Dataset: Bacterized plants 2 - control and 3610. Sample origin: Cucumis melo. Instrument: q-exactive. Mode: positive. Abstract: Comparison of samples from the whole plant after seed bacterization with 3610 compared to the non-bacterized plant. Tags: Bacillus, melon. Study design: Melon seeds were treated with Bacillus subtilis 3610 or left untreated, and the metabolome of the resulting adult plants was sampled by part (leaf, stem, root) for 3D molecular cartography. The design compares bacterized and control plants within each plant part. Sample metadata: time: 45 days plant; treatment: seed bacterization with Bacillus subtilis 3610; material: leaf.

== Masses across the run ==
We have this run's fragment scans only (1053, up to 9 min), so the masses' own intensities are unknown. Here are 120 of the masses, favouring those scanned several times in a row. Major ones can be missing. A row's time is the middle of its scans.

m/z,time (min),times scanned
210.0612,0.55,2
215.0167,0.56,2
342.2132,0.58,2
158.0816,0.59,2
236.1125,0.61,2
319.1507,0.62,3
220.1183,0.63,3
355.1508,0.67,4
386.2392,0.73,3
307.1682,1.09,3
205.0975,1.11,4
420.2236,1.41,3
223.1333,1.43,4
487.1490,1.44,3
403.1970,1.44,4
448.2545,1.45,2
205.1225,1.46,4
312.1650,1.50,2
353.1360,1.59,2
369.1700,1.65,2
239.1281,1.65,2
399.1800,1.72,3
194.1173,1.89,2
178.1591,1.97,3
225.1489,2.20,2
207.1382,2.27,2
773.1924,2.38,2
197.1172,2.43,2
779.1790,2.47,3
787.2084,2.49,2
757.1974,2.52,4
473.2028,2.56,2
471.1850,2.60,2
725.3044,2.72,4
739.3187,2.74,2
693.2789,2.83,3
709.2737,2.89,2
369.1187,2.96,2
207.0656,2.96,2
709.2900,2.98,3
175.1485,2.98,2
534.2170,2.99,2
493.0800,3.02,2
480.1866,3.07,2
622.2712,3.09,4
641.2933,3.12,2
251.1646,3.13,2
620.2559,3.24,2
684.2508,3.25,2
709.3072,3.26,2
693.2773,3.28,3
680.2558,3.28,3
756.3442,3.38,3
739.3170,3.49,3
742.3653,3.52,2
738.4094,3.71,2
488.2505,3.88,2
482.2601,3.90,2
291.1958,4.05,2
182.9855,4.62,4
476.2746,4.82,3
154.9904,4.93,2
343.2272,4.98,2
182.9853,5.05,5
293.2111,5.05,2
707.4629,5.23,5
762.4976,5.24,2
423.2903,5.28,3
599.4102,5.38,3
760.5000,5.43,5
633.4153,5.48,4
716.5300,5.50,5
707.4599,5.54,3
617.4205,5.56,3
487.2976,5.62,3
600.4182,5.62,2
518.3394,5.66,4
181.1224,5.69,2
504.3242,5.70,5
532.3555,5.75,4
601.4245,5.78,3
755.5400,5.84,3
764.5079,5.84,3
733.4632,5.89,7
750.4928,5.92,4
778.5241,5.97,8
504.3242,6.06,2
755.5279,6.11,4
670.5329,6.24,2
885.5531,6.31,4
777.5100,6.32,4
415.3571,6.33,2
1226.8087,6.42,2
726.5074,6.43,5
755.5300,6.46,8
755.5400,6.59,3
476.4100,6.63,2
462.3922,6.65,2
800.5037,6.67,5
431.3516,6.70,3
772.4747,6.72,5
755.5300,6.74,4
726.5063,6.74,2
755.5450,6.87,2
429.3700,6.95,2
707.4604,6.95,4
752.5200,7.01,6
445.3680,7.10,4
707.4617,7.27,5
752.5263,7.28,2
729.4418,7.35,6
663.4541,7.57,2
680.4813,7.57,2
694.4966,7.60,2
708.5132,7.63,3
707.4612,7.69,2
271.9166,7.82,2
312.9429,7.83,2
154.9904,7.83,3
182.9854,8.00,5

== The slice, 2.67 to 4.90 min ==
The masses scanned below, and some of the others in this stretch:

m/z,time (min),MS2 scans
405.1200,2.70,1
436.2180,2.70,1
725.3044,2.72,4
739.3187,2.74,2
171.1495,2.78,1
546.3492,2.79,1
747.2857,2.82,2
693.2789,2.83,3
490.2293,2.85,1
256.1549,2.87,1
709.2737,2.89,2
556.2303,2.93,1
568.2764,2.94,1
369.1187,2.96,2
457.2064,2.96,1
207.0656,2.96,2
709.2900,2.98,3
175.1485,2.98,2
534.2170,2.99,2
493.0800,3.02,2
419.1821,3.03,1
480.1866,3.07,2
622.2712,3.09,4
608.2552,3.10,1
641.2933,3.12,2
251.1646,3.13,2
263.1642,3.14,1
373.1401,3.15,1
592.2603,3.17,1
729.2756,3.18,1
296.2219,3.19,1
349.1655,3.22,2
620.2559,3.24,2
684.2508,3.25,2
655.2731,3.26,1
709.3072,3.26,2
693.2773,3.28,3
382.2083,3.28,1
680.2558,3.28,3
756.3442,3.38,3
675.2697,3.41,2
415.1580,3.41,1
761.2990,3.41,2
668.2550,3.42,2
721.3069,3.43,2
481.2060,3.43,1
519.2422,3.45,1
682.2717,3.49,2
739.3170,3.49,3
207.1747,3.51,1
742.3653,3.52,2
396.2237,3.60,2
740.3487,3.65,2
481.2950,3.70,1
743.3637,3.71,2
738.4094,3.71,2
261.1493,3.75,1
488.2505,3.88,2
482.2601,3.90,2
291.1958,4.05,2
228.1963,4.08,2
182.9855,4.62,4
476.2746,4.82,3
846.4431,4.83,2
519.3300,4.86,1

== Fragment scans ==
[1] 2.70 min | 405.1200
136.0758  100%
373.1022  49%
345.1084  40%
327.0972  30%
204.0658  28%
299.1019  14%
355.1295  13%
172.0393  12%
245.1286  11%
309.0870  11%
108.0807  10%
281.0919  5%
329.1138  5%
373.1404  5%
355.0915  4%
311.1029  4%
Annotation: Small ions: 136.0758 C8H10NO+, 108.0807 C7H10N+.

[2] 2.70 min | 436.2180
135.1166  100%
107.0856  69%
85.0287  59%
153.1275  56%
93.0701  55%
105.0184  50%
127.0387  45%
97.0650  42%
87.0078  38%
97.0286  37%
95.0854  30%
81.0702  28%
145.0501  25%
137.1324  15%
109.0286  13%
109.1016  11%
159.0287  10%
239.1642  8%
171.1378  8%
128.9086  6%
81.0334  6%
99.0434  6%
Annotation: C19H34NO10+; most likely C19H30O10 as [M+NH4]+. No structure assigned.
Fragment ions: 81.0334 C5H5O+ | 81.0702 C6H9+ | 85.0287 C4H5O2+ | 87.0078 C3H3O3+ | 93.0701 C7H9+ | 95.0854 C7H11+ | 97.0286 C5H5O2+ | 97.0650 C6H9O+ | 99.0434 C5H7O2+ | 105.0184 C3H5O4+ | 107.0856 C8H11+ | 109.0286 C6H5O2+ | 109.1016 C8H13+ | 127.0387 C6H7O3+ | 135.1166 C10H15+ | 137.1324 C10H17+ | 145.0501 C6H9O4+ | 153.1275 C10H17O+ | 159.0287 C6H7O5+ | 171.1378 C10H19O2+ | 239.1642 C14H23O3+
Chance of each structure for C19H30O10 [M+NH4]+: CC(C)C1=CC(OC2OC(COC(=O)CC(=O)O)C(O)C(O)C2O)C(C)(O)CC1, p=0.11 | CC(C)C1=C(OC2OC(COC(=O)CC(=O)O)C(O)C(O)C2O)CC(C)(O)CC1, p=0.04 | not listed, p=0.85

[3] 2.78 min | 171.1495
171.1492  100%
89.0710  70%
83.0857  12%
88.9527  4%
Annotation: C9H19N2O+; most likely C9H18N2O as [M+H]+. No structure assigned.
Fragment ions: 83.0857 C6H11+ | 89.0710 C3H9N2O+ | 171.1492 C9H19N2O+ (precursor)
Chance of each structure for C9H18N2O [M+H]+: 2-amino-N-cyclohexylpropanamide, CC(N)C(=O)NC1CCCCC1, p=0.08 | 2-(methylamino)-N-(1-methylcyclopentyl)acetamide, CNCC(=O)NC1(C)CCCC1, p=0.04 | 1-Cyclohexyl-3-ethylurea, CCNC(=O)NC1CCCCC1, p=0.04 | not listed, p=0.84

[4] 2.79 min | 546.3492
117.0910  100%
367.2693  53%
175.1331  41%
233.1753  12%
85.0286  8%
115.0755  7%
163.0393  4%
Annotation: C24H52NO12+; most likely C24H48O12 as [M+NH4]+. No structure assigned.
Fragment ions: 85.0286 C4H5O2+ | 115.0755 C6H11O2+ | 117.0910 C6H13O2+ | 175.1331 C9H19O3+ | 233.1753 C12H25O4+ | 367.2693 C18H39O7+
Chance of each structure for C24H48O12 [M+NH4]+: CC(CO)OCC(C)OCC(C)OCC(C)OCC(C)OCC(C)OC1OC(CO)C(O)C(O)C1O (in silico), p=0.08 | CC(O)COC(C)COC(C)COC(C)COC(C)COC(C)COC1OC(CO)C(O)C(O)C1O (in silico), p=0.08 | not listed, p=0.84

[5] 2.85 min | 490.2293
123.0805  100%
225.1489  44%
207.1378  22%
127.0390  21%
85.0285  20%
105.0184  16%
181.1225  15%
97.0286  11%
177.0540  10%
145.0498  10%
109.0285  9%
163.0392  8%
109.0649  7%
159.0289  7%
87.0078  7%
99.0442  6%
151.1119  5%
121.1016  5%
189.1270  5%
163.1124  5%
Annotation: C22H36NO11+; most likely C22H32O11 as [M+NH4]+. No structure assigned.
Fragment ions: 85.0285 C4H5O2+ | 87.0078 C3H3O3+ | 97.0286 C5H5O2+ | 99.0442 C5H7O2+ | 105.0184 C3H5O4+ | 109.0285 C6H5O2+ | 109.0649 C7H9O+ | 121.1016 C9H13+ | 123.0805 C8H11O+ | 127.0390 C6H7O3+ | 145.0498 C6H9O4+ | 151.1119 C10H15O+ | 159.0289 C6H7O5+ | 163.0392 C9H7O3+ | 163.1124 C11H15O+ | 177.0540 C10H9O3+ | 181.1225 C11H17O2+ | 189.1270 C13H17O+ | 207.1378 C13H19O2+ | 225.1489 C13H21O3+

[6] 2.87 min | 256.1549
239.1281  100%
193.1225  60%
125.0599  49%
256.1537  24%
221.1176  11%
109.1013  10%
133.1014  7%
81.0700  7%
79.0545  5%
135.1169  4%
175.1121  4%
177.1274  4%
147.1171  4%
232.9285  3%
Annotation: The ion is C13H22NO4+.
Fragment ions: 79.0545 C6H7+ | 81.0700 C6H9+ | 109.1013 C8H13+ | 125.0599 C7H9O2+ | 133.1014 C10H13+ | 135.1169 C10H15+ | 175.1121 C12H15O+ | 177.1274 C12H17O+ | 193.1225 C12H17O2+ | 221.1176 C13H17O3+ | 239.1281 C13H19O4+ | 256.1537 C13H22NO4+ (precursor)

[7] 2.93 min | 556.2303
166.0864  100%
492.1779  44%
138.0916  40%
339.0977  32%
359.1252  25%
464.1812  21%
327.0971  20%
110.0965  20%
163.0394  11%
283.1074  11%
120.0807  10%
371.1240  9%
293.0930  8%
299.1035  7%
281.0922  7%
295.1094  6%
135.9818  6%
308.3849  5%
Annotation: C28H34N3O9+; most likely C28H33N3O9 as [M+H]+. No structure assigned. Likely class: Tetrapyrroles and derivatives.
Fragment ions: 110.0965 C7H12N+ | 120.0807 C8H10N+ | 138.0916 C8H12NO+ | 163.0394 C9H7O3+ | 166.0864 C9H12NO2+ | 281.0922 C16H13N2O3+ | 283.1074 C16H15N2O3+ | 293.0930 C17H13N2O3+ | 299.1035 C16H15N2O4+ | 327.0971 C17H15N2O5+ | 339.0977 C18H15N2O5+ | 359.1252 C18H19N2O6+ | 371.1240 C19H19N2O6+ | 464.1812 C25H26N3O6+ | 492.1779 C26H26N3O7+

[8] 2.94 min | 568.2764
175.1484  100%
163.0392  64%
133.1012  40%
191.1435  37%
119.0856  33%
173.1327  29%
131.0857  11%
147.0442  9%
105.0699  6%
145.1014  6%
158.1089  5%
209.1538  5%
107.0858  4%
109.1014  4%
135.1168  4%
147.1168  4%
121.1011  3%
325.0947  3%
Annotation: C28H42NO11+; most likely C28H38O11 as [M+NH4]+. No structure assigned.
Fragment ions: 105.0699 C8H9+ | 107.0858 C8H11+ | 109.1014 C8H13+ | 119.0856 C9H11+ | 131.0857 C10H11+ | 133.1012 C10H13+ | 135.1168 C10H15+ | 145.1014 C11H13+ | 147.0442 C9H7O2+ | 163.0392 C9H7O3+ | 173.1327 C13H17+ | 175.1484 C13H19+ | 191.1435 C13H19O+ | 209.1538 C13H21O2+
Chance of each structure for C28H38O11 [M+NH4]+: CC(C=CC1(O)C(C)CC(=O)CC1(C)C)OC1OC(COC(=O)C=Cc2ccc(O)c(O)c2)C(O)C(O)C1O, p=0.17 | not listed, p=0.83

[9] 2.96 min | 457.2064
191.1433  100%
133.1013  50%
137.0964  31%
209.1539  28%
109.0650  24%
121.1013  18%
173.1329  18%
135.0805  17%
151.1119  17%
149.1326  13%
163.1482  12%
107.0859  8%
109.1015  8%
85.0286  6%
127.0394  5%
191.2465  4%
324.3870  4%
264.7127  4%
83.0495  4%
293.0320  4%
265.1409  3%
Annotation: C22H33O10+; most likely C22H32O10 as [M+H]+. No structure assigned. Likely class: Fatty Acyls.
Fragment ions: 85.0286 C4H5O2+ | 107.0859 C8H11+ | 109.0650 C7H9O+ | 109.1015 C8H13+ | 121.1013 C9H13+ | 127.0394 C6H7O3+ | 133.1013 C10H13+ | 135.0805 C9H11O+ | 137.0964 C9H13O+ | 149.1326 C11H17+ | 151.1119 C10H15O+ | 163.1482 C12H19+ | 173.1329 C13H17+ | 191.1433 C13H19O+ | 209.1539 C13H21O2+
Chance of each structure for C22H32O10 [M+H]+: CC1=CC(=O)CC(C)(C)C1C=CC(C)OC1OC(COC(=O)CC(=O)O)C(O)C(O)C1O (in silico), p=0.19 | not listed, p=0.81

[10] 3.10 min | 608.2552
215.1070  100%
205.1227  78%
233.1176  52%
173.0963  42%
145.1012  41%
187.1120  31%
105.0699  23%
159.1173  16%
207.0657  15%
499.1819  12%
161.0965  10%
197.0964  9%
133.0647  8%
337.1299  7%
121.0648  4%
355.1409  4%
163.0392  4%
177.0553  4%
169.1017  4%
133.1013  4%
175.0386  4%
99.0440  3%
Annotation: Tentative composition C26H42NO15+.
Fragment ions: 105.0699 C8H9+ | 121.0648 C8H9O+ | 133.0647 C9H9O+ | 145.1012 C11H13+ | 159.1173 C12H15+ | 161.0965 C11H13O+ | 163.0392 C9H7O3+ | 173.0963 C12H13O+ | 177.0553 C10H9O3+ | 187.1120 C13H15O+ | 197.0964 C14H13O+ | 205.1227 C13H17O2+ | 207.0657 C11H11O4+ | 215.1070 C14H15O2+ | 233.1176 C14H17O3+ | 337.1299 C17H21O7+ | 499.1819 C23H31O12+

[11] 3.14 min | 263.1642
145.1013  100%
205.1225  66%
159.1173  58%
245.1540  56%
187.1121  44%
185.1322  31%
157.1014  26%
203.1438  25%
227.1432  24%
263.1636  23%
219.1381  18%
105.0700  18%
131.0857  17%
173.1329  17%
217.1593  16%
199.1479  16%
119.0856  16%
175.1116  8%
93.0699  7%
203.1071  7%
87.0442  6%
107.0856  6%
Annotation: The ion is C16H23O3+.
Fragment ions: 87.0442 C4H7O2+ | 93.0699 C7H9+ | 105.0700 C8H9+ | 107.0856 C8H11+ | 119.0856 C9H11+ | 131.0857 C10H11+ | 145.1013 C11H13+ | 157.1014 C12H13+ | 159.1173 C12H15+ | 173.1329 C13H17+ | 175.1116 C12H15O+ | 185.1322 C14H17+ | 187.1121 C13H15O+ | 199.1479 C15H19+ | 203.1071 C13H15O2+ | 203.1438 C14H19O+ | 205.1225 C13H17O2+ | 217.1593 C15H21O+ | 219.1381 C14H19O2+ | 227.1432 C16H19O+ | 245.1540 C16H21O2+ | 263.1636 C16H23O3+ (precursor)

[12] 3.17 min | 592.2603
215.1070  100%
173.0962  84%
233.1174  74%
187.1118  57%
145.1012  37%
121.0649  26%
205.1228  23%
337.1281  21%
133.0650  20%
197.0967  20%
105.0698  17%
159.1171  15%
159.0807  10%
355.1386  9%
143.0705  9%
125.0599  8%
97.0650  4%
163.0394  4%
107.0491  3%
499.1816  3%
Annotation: The ion is C26H42NO14+.
Fragment ions: 97.0650 C6H9O+ | 105.0698 C8H9+ | 121.0649 C8H9O+ | 125.0599 C7H9O2+ | 133.0650 C9H9O+ | 143.0705 C7H11O3+ | 145.1012 C11H13+ | 159.0807 C11H11O+ | 159.1171 C12H15+ | 173.0962 C12H13O+ | 187.1118 C13H15O+ | 197.0967 C14H13O+ | 205.1228 C13H17O2+ | 215.1070 C14H15O2+ | 233.1174 C14H17O3+ | 337.1281 C17H21O7+ | 355.1386 C17H23O8+

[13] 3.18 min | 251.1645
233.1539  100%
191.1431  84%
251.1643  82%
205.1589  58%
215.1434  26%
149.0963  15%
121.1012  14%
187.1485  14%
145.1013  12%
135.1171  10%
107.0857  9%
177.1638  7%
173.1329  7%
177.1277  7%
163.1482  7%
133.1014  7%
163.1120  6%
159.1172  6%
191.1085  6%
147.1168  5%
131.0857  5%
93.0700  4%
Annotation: The ion is C15H23O3+.
Fragment ions: 93.0700 C7H9+ | 107.0857 C8H11+ | 121.1012 C9H13+ | 131.0857 C10H11+ | 133.1014 C10H13+ | 135.1171 C10H15+ | 145.1013 C11H13+ | 147.1168 C11H15+ | 149.0963 C10H13O+ | 159.1172 C12H15+ | 163.1120 C11H15O+ | 163.1482 C12H19+ | 173.1329 C13H17+ | 177.1277 C12H17O+ | 177.1638 C13H21+ | 187.1485 C14H19+ | 191.1431 C13H19O+ | 205.1589 C14H21O+ | 215.1434 C15H19O+ | 233.1539 C15H21O2+ | 251.1643 C15H23O3+ (precursor)

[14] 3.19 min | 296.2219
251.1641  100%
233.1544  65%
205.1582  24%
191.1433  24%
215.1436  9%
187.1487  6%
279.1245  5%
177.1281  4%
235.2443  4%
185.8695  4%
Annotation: Tentative composition C17H30NO3+.
Fragment ions: 177.1281 C12H17O+ | 187.1487 C14H19+ | 191.1433 C13H19O+ | 205.1582 C14H21O+ | 215.1436 C15H19O+ | 233.1544 C15H21O2+ | 251.1641 C15H23O3+

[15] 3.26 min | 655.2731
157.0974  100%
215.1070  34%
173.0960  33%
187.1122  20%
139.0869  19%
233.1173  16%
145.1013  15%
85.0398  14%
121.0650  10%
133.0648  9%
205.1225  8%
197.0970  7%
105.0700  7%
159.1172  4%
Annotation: Small ions: 157.0974 C7H13N2O2+, 145.1013 C11H13+, 139.0869 C7H11N2O+, 121.0650 C8H9O+, 105.0700 C8H9+, 85.0398 C3H5N2O+. Tentative formulas, best first: C30H43N2O14+, score 0.14.

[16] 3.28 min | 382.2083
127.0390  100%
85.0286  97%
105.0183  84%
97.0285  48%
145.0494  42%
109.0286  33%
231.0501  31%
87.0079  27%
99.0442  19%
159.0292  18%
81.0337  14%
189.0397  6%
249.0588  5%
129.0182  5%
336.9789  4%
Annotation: C16H32NO9+; most likely C16H28O9 as [M+NH4]+. No structure assigned. Likely class: Fatty Acyls.
Fragment ions: 81.0337 C5H5O+ | 85.0286 C4H5O2+ | 87.0079 C3H3O3+ | 97.0285 C5H5O2+ | 99.0442 C5H7O2+ | 105.0183 C3H5O4+ | 109.0286 C6H5O2+ | 127.0390 C6H7O3+ | 129.0182 C5H5O4+ | 145.0494 C6H9O4+ | 159.0292 C6H7O5+ | 189.0397 C7H9O6+

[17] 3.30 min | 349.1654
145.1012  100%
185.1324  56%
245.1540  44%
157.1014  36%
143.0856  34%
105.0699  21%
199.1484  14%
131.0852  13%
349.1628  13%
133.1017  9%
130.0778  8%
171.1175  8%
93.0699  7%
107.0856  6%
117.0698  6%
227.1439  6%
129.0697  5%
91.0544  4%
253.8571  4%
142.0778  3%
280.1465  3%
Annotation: Tentative composition C19H25O6+.
Fragment ions: 93.0699 C7H9+ | 105.0699 C8H9+ | 107.0856 C8H11+ | 117.0698 C9H9+ | 129.0697 C10H9+ | 131.0852 C10H11+ | 133.1017 C10H13+ | 143.0856 C11H11+ | 145.1012 C11H13+ | 157.1014 C12H13+ | 171.1175 C13H15+ | 185.1324 C14H17+ | 199.1484 C15H19+ | 227.1439 C16H19O+ | 245.1540 C16H21O2+ | 349.1628 C19H25O6+ (precursor)

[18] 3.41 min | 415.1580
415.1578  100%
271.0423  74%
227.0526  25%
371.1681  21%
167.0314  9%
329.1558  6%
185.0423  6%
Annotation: C17H28NaO10+; most likely C17H28O10 as [M+Na]+. No structure assigned.
Fragment ions: 167.0314 C6H8NaO4+ | 185.0423 C6H10NaO5+ | 227.0526 C8H12NaO6+ | 271.0423 C9H12NaO8+ | 371.1681 C16H28NaO8+ | 415.1578 C17H28NaO10+ (precursor)
Chance of each structure for C17H28O10 [M+Na]+: CCCCCCCC(=O)OC1OC(COC(=O)CC(=O)O)C(O)C(O)C1O (in silico), p=0.19 | not listed, p=0.81

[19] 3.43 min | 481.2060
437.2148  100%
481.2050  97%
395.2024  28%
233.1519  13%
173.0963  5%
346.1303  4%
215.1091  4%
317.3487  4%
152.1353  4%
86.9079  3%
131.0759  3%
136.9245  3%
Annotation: C22H34NaO10+; most likely C22H34O10 as [M+Na]+. No structure assigned. This scan alone may not settle the call.
Fragment ions: 173.0963 C12H13O+ | 233.1519 C13H22NaO2+ | 437.2148 C21H34NaO8+ | 481.2050 C22H34NaO10+ (precursor)
Chance of each structure for C22H34O10 [M+Na]+: CC1=CC(=O)CC(C)(C)C1CCC(C)OC1OC(COC(=O)CC(=O)O)C(O)C(O)C1O, p=0.23 | not listed, p=0.77

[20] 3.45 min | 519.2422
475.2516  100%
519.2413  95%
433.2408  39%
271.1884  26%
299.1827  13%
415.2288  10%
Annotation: C22H40NaO12+; most likely C22H40O12 as [M+Na]+. No structure assigned.
Fragment ions: 271.1884 C13H28NaO4+ | 299.1827 C14H28NaO5+ | 415.2288 C19H36NaO8+ | 433.2408 C19H38NaO9+ | 475.2516 C21H40NaO10+ | 519.2413 C22H40NaO12+ (precursor)

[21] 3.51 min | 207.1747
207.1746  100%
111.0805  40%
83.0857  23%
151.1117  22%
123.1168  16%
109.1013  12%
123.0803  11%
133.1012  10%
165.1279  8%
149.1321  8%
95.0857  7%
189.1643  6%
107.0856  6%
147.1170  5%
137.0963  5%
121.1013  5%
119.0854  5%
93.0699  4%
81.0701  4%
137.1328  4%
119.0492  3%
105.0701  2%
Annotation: The ion is C14H23O+.
Fragment ions: 81.0701 C6H9+ | 83.0857 C6H11+ | 93.0699 C7H9+ | 95.0857 C7H11+ | 105.0701 C8H9+ | 107.0856 C8H11+ | 109.1013 C8H13+ | 111.0805 C7H11O+ | 119.0854 C9H11+ | 121.1013 C9H13+ | 123.0803 C8H11O+ | 123.1168 C9H15+ | 133.1012 C10H13+ | 137.0963 C9H13O+ | 137.1328 C10H17+ | 147.1170 C11H15+ | 149.1321 C11H17+ | 151.1117 C10H15O+ | 165.1279 C11H17O+ | 189.1643 C14H21+ | 207.1746 C14H23O+ (precursor)
Chance of each structure for C14H22O [M+H]+: CC(=O)C(C)=CC1C(C)=CCCC1(C)C, p=0.08 | alpha-Irone, CC(=O)C=CC1C(C)=CCC(C)C1(C)C, p=0.05 | not listed, p=0.87

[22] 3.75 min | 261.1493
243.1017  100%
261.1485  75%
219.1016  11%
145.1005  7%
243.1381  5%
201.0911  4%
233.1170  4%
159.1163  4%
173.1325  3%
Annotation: The ion is C16H21O3+. This ion alone may not settle the call.

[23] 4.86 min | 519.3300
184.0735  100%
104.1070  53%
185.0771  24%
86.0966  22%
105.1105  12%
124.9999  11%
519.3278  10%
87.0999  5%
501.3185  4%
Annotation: Small ions: 104.1070 C5H14NO+, 86.0966 C5H12N+.

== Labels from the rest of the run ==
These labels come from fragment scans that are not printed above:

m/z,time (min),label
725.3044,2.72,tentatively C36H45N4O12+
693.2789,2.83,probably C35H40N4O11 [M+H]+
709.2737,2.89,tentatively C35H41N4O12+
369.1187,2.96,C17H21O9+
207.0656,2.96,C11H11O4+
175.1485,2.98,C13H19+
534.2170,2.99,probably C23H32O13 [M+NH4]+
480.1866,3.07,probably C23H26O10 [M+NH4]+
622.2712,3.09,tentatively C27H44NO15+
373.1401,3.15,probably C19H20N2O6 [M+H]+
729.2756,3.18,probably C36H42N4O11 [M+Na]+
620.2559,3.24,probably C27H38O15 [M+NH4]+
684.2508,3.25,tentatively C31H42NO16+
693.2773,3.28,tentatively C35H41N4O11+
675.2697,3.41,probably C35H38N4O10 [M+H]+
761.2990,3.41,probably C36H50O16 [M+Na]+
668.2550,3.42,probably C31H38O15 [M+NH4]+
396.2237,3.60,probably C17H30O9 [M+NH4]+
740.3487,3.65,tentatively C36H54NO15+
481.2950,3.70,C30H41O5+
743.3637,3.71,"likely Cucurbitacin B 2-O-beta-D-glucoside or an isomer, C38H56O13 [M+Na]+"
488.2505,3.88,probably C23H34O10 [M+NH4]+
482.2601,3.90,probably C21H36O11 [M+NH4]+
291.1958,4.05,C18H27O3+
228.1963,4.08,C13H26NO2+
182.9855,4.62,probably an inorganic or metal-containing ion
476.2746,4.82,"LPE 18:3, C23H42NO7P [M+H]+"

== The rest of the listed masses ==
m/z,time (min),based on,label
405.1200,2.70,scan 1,not assigned
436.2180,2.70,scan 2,probably C19H30O10 [M+NH4]+
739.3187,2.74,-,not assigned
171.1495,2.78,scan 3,probably C9H18N2O [M+H]+
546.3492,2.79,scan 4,probably C24H48O12 [M+NH4]+
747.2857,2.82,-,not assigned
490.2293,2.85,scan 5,probably C22H32O11 [M+NH4]+
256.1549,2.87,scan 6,C13H22NO4+
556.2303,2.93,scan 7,probably C28H33N3O9 [M+H]+
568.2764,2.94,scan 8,probably C28H38O11 [M+NH4]+
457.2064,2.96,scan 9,probably C22H32O10 [M+H]+
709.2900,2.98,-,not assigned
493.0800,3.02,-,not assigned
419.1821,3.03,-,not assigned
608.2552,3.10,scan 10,tentatively C26H42NO15+
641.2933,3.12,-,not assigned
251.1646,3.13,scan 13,C15H23O3+
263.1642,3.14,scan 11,C16H23O3+
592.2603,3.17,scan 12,C26H42NO14+
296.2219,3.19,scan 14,tentatively C17H30NO3+
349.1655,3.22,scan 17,tentatively C19H25O6+
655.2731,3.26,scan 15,not assigned
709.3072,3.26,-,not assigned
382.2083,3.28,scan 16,probably C16H28O9 [M+NH4]+
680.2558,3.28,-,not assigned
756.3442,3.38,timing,probably [M+NH4]+ of the molecule that gives 761.2990 (C36H50O16)
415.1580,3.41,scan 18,probably C17H28O10 [M+Na]+
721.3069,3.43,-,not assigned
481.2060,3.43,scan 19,probably C22H34O10 [M+Na]+
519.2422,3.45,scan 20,probably C22H40O12 [M+Na]+
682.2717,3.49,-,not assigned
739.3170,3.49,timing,probably [M+H]+ of the molecule that gives 761.2990 (C36H50O16)
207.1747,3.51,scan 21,C14H23O+
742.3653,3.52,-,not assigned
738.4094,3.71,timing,probably [M+NH4]+ of the molecule that gives 743.3637 (likely Cucurbitacin B 2-O-beta-D-glucoside or an isomer)
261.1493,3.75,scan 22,probably C16H21O3+
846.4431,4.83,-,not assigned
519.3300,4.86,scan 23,not assigned

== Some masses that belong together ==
- At 3.41 min, 3 masses probably come from one molecule, C36H50O16: 761.2990 [M+Na]+, 739.3170 [M+H]+ and 756.3442 [M+NH4]+.
- At 3.71 min, 2 masses probably come from one molecule, likely Cucurbitacin B 2-O-beta-D-glucoside or an isomer (C38H56O13): 743.3637 [M+Na]+ and 738.4094 [M+NH4]+.